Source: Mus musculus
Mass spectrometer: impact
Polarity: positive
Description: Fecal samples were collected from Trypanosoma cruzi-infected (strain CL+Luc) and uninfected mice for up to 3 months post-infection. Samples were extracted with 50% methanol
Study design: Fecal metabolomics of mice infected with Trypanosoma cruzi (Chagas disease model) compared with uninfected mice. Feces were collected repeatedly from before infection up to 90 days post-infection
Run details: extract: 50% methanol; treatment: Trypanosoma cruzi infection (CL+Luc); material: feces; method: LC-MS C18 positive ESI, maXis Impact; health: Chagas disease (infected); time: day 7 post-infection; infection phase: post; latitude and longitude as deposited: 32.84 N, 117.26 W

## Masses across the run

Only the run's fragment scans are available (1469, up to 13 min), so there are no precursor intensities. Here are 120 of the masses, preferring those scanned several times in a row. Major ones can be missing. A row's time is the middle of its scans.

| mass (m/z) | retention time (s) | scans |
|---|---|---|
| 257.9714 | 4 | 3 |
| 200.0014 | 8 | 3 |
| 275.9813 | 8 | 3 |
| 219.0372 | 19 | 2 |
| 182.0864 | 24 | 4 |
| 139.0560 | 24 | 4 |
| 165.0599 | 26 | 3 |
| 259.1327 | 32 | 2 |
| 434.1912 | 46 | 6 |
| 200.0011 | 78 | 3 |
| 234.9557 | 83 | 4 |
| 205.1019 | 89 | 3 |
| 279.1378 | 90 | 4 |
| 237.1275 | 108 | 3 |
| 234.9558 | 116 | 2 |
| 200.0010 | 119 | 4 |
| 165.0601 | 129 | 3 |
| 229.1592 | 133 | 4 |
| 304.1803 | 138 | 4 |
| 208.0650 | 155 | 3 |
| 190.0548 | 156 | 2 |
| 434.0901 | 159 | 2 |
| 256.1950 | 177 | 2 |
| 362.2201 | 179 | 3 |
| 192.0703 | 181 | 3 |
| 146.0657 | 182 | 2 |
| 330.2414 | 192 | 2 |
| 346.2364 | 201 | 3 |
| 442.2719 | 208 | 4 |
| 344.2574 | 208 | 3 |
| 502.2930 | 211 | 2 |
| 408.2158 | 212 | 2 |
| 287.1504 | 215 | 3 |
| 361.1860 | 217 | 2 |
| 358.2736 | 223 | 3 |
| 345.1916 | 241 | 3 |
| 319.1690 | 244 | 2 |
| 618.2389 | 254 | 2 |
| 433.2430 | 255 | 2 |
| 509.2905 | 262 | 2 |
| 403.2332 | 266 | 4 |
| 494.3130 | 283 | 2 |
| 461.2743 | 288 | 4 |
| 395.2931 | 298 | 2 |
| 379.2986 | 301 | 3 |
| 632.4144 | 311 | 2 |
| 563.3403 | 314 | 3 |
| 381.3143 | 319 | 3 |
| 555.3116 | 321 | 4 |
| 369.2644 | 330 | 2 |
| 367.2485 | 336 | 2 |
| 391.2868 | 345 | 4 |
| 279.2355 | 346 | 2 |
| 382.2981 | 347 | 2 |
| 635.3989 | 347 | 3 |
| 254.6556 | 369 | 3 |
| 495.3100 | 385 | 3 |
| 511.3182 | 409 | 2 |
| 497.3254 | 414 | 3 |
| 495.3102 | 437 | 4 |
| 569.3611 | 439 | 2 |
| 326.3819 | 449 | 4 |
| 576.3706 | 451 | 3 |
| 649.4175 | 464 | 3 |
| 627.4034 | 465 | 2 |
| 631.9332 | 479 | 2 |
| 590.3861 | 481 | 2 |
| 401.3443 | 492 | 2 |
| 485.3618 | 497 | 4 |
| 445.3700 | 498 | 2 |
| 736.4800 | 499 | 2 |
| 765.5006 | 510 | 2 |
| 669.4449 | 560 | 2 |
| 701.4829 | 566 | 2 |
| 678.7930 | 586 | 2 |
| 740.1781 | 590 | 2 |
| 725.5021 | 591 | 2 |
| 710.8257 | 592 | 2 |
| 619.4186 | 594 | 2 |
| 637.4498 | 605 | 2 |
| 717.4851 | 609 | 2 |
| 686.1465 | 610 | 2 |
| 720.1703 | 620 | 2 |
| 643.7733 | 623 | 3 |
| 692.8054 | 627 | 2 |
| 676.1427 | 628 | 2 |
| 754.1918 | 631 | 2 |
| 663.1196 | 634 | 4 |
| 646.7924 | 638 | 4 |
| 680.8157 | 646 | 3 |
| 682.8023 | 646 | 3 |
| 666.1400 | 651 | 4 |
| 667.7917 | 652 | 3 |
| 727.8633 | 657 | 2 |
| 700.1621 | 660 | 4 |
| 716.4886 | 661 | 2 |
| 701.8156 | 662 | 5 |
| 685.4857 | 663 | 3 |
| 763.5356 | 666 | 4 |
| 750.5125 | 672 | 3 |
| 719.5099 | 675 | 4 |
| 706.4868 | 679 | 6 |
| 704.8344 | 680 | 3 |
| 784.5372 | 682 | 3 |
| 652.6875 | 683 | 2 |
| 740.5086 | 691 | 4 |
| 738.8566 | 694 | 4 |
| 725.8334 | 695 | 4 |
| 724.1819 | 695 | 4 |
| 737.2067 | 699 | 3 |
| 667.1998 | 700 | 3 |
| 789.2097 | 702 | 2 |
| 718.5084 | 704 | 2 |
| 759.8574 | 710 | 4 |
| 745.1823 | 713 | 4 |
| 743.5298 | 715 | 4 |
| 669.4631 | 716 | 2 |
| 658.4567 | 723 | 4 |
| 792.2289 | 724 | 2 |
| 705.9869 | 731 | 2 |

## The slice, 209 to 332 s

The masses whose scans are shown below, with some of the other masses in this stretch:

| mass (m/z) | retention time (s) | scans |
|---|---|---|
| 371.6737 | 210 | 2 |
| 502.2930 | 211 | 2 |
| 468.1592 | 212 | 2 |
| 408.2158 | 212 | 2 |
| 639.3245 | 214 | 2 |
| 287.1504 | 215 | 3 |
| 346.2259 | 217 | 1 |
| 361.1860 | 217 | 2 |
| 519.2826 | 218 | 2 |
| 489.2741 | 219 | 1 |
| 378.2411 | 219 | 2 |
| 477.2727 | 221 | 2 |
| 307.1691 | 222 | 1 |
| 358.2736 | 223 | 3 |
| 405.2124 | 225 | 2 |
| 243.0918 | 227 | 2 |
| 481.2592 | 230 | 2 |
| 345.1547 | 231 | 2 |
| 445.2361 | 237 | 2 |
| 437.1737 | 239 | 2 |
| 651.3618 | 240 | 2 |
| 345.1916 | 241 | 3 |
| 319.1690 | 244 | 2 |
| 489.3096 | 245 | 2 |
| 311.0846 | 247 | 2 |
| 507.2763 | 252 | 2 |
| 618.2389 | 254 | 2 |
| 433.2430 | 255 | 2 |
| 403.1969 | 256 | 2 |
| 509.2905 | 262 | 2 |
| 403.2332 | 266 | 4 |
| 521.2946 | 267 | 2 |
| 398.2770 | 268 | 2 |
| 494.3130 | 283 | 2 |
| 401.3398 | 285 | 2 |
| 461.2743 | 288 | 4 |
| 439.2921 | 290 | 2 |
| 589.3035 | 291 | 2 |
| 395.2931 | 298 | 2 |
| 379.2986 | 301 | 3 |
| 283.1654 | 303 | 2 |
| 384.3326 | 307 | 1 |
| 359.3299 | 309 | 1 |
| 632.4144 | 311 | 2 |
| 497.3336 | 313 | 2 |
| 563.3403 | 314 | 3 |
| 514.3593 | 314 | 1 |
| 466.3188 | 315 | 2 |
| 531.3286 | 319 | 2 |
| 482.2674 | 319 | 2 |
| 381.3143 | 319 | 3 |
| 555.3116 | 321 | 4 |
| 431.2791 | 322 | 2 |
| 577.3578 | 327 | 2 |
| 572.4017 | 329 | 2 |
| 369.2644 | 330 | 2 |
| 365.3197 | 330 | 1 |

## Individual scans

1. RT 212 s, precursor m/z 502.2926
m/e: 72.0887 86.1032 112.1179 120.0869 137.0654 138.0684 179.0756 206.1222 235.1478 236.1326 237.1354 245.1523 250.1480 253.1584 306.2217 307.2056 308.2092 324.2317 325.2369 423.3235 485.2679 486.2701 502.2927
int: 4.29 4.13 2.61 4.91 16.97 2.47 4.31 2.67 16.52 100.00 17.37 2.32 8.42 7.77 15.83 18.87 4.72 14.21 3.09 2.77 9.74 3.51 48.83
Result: Best ion formula, uncertain: C27H40N3O6+. (p = 0.60).
Peak formulas, by exact mass:
  235.1478 C18H19+
  485.2679 C27H37N2O6+ loss of NH3
  502.2927 C27H40N3O6+ precursor
Ranked candidates for C27H39N3O6 [M+H]+:
  COc1cc(CCC(=O)NCCCN(CCCCN)C(=O)CCc2ccc(O)c(OC)c2)ccc1O (in silico) 0.09
  COc1cc(CCC(=O)NCCCCNCCCNC(=O)CCc2ccc(O)c(OC)c2)ccc1O (in silico) 0.04
  none of these 0.87

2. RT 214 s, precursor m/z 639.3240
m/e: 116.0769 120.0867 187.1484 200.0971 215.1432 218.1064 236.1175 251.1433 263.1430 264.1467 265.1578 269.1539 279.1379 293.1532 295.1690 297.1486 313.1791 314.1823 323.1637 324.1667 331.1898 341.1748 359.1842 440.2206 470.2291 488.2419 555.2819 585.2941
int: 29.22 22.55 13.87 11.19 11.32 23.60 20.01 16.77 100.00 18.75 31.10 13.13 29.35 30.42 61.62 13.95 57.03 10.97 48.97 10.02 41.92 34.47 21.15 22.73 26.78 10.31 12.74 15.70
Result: Best ion formula, uncertain: C30H47N4O11+. (p = 0.64).
Peak formulas, by exact mass:
  187.1484 C14H19+
  215.1432 C15H19O+
  251.1433 C18H19O+
  265.1578 C14H21N2O3+
  488.2419 C25H34N3O7+
  585.2941 C30H41N4O8+ loss of 3 H2O
Ranked candidates for C30H46N4O11 [M+H]+:
  CC(C)CC(NC(=O)C(NCC(=O)C(O)C(O)C(O)CO)C(C)O)C(=O)NC(Cc1ccccc1)C(=O)N1CCCC1C(=O)O (in silico) 0.14
  none of these 0.86

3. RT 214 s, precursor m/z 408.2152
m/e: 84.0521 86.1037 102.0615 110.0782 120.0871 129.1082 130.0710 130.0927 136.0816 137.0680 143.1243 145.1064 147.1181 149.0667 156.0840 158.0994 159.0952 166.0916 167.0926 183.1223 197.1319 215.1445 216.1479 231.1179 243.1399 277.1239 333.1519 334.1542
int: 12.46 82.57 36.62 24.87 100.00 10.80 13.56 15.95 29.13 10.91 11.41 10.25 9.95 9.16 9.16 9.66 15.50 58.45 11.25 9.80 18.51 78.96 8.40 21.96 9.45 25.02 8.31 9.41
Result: Composition C20H30N3O6+; not identified further. A better scan would help confirm this.

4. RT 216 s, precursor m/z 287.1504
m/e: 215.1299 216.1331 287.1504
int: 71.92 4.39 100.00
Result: Best ion formula, uncertain: C12H24NaO6+. A better scan would help confirm this. (p = 0.73).
Peak formulas, by exact mass:
  215.1299 C11H19O4+
  287.1504 C12H24NaO6+ precursor
Ranked candidates for C12H24O6 [M+Na]+:
  3-[2-[2-(2-propoxyethoxy)ethoxy]ethoxy]propanoic acid, CCCOCCOCCOCCOCCC(=O)O 0.31
  none of these 0.69

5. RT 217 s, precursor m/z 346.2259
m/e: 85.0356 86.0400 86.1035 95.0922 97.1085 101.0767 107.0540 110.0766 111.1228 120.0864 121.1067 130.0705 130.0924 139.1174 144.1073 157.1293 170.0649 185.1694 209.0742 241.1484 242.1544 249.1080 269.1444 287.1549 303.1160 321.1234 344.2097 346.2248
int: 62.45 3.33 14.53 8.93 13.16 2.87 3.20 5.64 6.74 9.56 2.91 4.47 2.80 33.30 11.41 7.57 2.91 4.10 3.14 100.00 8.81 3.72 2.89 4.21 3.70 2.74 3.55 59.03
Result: A weak lead: CAR 10:1;O2, C17H31NO6, [M+H]+.

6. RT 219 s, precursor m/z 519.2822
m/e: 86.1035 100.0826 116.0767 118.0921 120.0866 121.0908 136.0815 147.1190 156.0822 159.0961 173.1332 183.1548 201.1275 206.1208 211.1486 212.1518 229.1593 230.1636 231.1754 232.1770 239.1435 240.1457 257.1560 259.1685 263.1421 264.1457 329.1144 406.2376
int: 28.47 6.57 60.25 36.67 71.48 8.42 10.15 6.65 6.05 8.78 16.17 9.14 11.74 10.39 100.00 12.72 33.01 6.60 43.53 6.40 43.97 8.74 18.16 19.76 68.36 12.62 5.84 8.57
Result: Ion C26H39N4O7+, likely [M+H]+ of C26H38N4O7; structure open. (p = 0.90). Class: Carboxylic acids and derivatives.
Peak formulas, by exact mass:
  147.1190 C11H15+
  156.0822 C11H10N+
  173.1332 C13H17+
  206.1208 C12H16NO2+
  211.1486 C16H19+
  229.1593 C16H21O+
  231.1754 C16H23O+
  239.1435 C17H19O+
  257.1560 C17H21O2+
  263.1421 C14H19N2O3+
  329.1144 C17H17N2O5+
  406.2376 C21H32N3O5+

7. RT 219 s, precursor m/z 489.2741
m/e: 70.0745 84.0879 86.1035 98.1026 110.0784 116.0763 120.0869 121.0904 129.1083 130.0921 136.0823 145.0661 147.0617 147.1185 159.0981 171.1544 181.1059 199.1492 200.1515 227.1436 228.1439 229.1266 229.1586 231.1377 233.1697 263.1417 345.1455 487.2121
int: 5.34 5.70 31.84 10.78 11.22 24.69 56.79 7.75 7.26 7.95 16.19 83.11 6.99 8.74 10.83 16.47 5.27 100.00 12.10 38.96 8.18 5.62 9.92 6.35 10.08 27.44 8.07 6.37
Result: Best ion formula, uncertain: C25H37N4O6+. (p = 0.64).
Peak formulas, by exact mass:
  145.0661 C10H9O+
  147.1185 C11H15+
  199.1492 C15H19+
  227.1436 C16H19O+
  263.1417 C14H19N2O3+
  345.1455 C18H21N2O5+

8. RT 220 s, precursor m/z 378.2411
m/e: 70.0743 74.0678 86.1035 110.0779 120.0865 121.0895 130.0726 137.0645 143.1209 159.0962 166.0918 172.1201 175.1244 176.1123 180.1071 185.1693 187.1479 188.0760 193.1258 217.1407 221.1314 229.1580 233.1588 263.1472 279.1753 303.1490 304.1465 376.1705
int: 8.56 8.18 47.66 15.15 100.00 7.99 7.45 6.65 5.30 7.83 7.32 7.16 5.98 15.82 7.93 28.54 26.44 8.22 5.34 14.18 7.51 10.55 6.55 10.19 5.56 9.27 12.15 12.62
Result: Best ion formula, uncertain: C20H32N3O4+. Much of the strong signal is not assigned to this ion.

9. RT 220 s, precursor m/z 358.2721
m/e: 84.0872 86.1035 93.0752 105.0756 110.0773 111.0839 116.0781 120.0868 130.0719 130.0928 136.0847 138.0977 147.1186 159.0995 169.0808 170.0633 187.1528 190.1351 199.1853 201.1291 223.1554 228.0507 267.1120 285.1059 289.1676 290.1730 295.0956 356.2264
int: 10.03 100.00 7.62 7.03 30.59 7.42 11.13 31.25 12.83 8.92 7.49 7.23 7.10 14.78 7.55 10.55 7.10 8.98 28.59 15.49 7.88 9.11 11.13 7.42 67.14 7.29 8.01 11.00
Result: Best ion formula, uncertain: C18H36N3O4+. A better scan would help confirm this. Much of the strong signal is not assigned to this ion.

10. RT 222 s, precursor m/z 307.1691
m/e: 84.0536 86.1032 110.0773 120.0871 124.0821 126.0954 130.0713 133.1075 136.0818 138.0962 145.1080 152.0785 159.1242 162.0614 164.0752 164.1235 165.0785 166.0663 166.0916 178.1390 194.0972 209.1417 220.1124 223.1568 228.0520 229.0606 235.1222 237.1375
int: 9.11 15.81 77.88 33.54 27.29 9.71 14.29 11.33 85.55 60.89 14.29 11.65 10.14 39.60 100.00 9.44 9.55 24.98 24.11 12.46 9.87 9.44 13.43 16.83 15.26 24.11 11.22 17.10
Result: Best ion formula, uncertain: C16H23N2O4+. A better scan would help confirm this. Much of the strong signal is not assigned to this ion.

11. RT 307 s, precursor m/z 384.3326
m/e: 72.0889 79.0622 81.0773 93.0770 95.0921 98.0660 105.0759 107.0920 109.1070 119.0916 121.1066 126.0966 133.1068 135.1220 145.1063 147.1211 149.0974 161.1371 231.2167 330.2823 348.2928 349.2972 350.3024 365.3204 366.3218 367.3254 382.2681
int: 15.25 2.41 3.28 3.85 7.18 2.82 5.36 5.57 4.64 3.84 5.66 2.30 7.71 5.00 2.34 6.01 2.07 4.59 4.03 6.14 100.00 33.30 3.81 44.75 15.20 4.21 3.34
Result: No confident match or formula.

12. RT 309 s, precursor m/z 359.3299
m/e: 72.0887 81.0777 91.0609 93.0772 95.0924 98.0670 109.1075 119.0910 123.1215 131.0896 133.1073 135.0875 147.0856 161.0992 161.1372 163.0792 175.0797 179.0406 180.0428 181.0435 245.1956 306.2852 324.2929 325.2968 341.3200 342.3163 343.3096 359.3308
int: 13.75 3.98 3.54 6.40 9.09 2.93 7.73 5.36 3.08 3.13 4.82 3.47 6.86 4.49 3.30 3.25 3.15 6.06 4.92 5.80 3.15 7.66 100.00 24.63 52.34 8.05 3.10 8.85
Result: Best ion formula, uncertain: C20H43N2O3+. (p = 0.65).
Peak formulas, by exact mass:
  324.2929 C20H38NO2+ loss of H2O + NH3
  341.3200 C20H41N2O2+ loss of H2O
  359.3308 C20H43N2O3+ precursor
Ranked candidates for C20H42N2O3 [M+H]+:
  NCCCCNC(=O)CCCCCCCCC(O)CCCCCCO (in silico) 0.07
  NCCCCNC(=O)CCCCCCCC(O)CCCCCCCO (in silico) 0.06
  none of these 0.87

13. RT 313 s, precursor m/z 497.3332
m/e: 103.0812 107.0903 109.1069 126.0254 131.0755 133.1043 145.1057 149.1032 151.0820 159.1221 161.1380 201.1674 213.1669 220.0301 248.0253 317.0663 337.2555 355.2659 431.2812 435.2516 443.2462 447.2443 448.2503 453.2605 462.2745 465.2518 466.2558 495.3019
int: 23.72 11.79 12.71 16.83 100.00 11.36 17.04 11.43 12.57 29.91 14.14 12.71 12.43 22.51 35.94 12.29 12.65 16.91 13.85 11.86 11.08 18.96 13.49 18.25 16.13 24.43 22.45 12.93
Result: Best ion formula, uncertain: C24H49O10+. This ion alone may not settle the call. Much of the strong signal is not assigned to this ion.

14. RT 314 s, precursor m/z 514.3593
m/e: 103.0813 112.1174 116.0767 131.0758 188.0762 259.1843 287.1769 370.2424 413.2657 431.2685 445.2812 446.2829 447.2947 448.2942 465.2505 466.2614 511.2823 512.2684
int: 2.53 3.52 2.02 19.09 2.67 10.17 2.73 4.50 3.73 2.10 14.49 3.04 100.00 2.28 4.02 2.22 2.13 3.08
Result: Ion C24H52NO10+, likely [M+NH4]+ of C24H48O10; structure open. A better scan would help confirm this. (p = 0.71).
Peak formulas, by exact mass:
  370.2424 C16H36NO8+
  447.2947 C23H43O8+
Ranked candidates for C24H48O10 [M+NH4]+:
  CC(O)COC(C)COC(C)COC(C)COC(C)COC(C)COC(C)COC(C)C(=O)O (in silico) 0.12
  none of these 0.88

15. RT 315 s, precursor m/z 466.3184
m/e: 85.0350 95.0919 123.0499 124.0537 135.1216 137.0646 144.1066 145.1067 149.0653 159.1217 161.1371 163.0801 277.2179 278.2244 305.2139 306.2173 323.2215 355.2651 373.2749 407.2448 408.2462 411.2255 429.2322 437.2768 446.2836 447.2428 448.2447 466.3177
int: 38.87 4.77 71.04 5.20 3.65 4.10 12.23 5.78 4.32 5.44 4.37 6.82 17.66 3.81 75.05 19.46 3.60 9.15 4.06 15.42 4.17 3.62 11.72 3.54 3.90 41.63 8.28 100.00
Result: Composition C26H44NO6+; not identified further.

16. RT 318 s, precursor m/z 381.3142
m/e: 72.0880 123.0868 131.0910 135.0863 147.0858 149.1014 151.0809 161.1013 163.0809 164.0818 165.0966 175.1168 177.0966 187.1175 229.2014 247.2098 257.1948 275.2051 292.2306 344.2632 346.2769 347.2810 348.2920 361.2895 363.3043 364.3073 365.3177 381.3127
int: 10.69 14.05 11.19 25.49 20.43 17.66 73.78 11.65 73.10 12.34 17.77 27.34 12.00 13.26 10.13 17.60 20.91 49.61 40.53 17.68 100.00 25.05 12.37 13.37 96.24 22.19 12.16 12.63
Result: Best ion formula, uncertain: C22H41N2O3+. A better scan would help confirm this. Much of the strong signal is not assigned to this ion.

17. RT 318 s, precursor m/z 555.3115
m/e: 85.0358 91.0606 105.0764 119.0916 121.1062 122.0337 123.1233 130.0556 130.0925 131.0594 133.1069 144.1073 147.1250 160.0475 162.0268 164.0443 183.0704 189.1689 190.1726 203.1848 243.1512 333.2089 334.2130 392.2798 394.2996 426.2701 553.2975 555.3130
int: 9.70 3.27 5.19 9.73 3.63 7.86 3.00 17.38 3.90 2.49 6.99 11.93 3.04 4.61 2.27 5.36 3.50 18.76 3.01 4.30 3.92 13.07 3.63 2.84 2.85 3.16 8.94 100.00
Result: Precursor loses C5H7NO3 to 426.2701. Small ions: 147.1250 C5H15N4O+.

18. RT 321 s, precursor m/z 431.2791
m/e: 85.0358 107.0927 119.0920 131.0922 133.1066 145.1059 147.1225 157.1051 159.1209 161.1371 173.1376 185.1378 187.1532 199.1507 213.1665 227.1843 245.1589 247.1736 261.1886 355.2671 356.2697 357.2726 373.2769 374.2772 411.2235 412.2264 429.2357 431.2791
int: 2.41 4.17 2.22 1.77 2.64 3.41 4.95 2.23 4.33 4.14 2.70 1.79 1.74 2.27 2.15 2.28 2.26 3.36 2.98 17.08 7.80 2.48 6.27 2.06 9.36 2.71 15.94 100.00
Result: Composition C24H40NaO5+; not identified further.

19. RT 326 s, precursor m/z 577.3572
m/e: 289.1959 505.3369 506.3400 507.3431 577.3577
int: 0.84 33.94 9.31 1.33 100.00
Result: Ion C27H54NaO11+, likely [M+Na]+ of C27H54O11; structure open. (p = 0.85) Class: Organooxygen compounds. This ion alone may not settle the call.

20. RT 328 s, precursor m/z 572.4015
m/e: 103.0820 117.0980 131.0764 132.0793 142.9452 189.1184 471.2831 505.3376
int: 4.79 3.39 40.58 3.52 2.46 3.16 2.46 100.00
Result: Comes out with scan 19, and the two masses fit one molecule, C27H54O11, as [M+Na]+ there and [M+NH4]+ here. So this ion is probably C27H58NO11+.
Peak formulas, by exact mass:
  505.3376 C26H49O9+
Ranked candidates for C27H54O11 [M+NH4]+:
  CC(O)COC(C)COC(C)COC(C)COC(C)COC(C)COC(C)COC(C)COC(C)C(=O)O (in silico) 0.19
  CC(O)COC(C)COC(C)COC(C)C(=O)OC(C)COC(C)COC(C)COC(C)COC(C)CO 0.06
  CC(O)COC(C)COC(C)COC(C)COC(C)COC(C)COC(C)COC(C)COCCC(=O)O 0.03
  none of these 0.72

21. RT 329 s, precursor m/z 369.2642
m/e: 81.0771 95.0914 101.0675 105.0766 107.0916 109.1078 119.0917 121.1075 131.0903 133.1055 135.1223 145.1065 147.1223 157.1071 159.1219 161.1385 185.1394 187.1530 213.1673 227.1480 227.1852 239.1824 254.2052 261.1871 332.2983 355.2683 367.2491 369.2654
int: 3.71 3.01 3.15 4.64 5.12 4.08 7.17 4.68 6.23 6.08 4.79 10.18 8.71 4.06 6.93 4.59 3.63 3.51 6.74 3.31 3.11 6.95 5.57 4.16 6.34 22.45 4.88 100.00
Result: Best ion formula, uncertain: C21H37O5+. This ion alone may not settle the call.

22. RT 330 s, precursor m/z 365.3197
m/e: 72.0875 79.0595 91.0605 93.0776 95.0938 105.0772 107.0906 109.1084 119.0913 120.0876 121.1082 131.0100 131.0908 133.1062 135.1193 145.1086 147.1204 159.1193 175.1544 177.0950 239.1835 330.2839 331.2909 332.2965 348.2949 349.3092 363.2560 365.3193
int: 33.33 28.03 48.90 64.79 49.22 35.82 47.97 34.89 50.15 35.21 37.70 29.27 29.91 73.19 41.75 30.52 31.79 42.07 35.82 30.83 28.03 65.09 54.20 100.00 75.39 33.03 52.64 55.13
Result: Precursor loses NH3 to 348.2949, H2O + NH3 to 330.2839.

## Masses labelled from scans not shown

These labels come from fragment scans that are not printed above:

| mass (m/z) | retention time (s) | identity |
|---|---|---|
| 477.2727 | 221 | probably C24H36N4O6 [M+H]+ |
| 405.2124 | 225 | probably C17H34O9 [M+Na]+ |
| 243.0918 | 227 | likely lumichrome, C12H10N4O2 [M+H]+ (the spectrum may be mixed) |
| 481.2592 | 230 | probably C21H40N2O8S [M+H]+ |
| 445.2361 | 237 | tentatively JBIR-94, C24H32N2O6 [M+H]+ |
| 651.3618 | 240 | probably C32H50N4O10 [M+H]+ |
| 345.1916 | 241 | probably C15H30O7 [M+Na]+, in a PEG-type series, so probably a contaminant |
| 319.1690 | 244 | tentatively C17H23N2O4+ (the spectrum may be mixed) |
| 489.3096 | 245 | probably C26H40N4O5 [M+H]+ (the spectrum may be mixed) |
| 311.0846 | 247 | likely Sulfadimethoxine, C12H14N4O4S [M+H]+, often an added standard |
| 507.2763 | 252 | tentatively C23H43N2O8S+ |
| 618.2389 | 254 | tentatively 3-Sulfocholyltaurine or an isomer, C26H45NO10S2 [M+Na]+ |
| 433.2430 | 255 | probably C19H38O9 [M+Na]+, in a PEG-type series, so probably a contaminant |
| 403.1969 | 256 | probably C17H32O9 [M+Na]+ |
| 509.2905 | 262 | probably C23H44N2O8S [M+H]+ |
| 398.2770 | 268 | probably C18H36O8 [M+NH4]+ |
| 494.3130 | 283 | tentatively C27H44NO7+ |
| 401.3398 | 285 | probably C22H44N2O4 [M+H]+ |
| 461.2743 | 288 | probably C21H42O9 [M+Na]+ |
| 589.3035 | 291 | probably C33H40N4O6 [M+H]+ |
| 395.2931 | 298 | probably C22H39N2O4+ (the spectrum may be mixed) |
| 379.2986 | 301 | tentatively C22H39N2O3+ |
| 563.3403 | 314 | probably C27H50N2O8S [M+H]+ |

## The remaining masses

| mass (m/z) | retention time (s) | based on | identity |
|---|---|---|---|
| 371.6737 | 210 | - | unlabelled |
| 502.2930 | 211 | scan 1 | tentatively C27H40N3O6+ |
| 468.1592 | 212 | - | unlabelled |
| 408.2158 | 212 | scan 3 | probably C20H30N3O6+ |
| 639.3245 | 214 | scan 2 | tentatively C30H47N4O11+ |
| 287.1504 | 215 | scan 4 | tentatively C12H24NaO6+, in a PEG-type series, so probably a contaminant |
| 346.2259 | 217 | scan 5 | tentatively CAR 10:1;O2, C17H31NO6 [M+H]+ |
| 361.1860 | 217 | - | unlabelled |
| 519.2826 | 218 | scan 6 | probably C26H38N4O7 [M+H]+ |
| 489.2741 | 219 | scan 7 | tentatively C25H37N4O6+ |
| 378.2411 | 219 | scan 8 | tentatively C20H32N3O4+ (the spectrum may be mixed) |
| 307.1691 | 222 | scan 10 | tentatively C16H23N2O4+ (the spectrum may be mixed) |
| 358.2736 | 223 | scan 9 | tentatively C18H36N3O4+ (the spectrum may be mixed) |
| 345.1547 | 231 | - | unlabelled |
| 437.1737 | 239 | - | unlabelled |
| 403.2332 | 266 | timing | probably [M+Na]+ of the molecule that gives 398.2770 (C18H36O8) |
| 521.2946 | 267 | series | likely an ethoxylated polymer, one of a series 44.026 Da apart in neutral mass |
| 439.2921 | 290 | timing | probably [M+H]+ of the molecule that gives 461.2743 (C21H42O9) |
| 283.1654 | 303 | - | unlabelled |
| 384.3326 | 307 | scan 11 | unlabelled |
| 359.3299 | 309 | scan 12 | tentatively C20H43N2O3+ |
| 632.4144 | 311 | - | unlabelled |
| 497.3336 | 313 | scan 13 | tentatively C24H49O10+ (the spectrum may be mixed) |
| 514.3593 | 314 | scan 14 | probably C24H48O10 [M+NH4]+ |
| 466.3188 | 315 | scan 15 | probably C26H44NO6+ |
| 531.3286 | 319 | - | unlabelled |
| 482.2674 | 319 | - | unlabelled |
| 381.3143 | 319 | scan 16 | tentatively C22H41N2O3+ (the spectrum may be mixed) |
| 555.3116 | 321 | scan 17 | unlabelled |
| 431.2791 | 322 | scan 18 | probably C24H40NaO5+ |
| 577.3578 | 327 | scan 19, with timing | probably [M+Na]+ of the molecule that gives 572.4017 (C27H54O11) |
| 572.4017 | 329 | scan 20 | probably C27H54O11 [M+NH4]+ |
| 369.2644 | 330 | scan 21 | tentatively C21H37O5+ |
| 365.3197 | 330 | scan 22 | unlabelled |

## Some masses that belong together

- At 268 s, 2 masses probably come from one molecule, C18H36O8: 398.2770 [M+NH4]+ and 403.2332 [M+Na]+.
- At 288 s, 2 masses probably come from one molecule, C21H42O9: 461.2743 [M+Na]+ and 439.2921 [M+H]+.
- At 329 s, 2 masses probably come from one molecule, C27H54O11: 572.4017 [M+NH4]+ and 577.3578 [M+Na]+.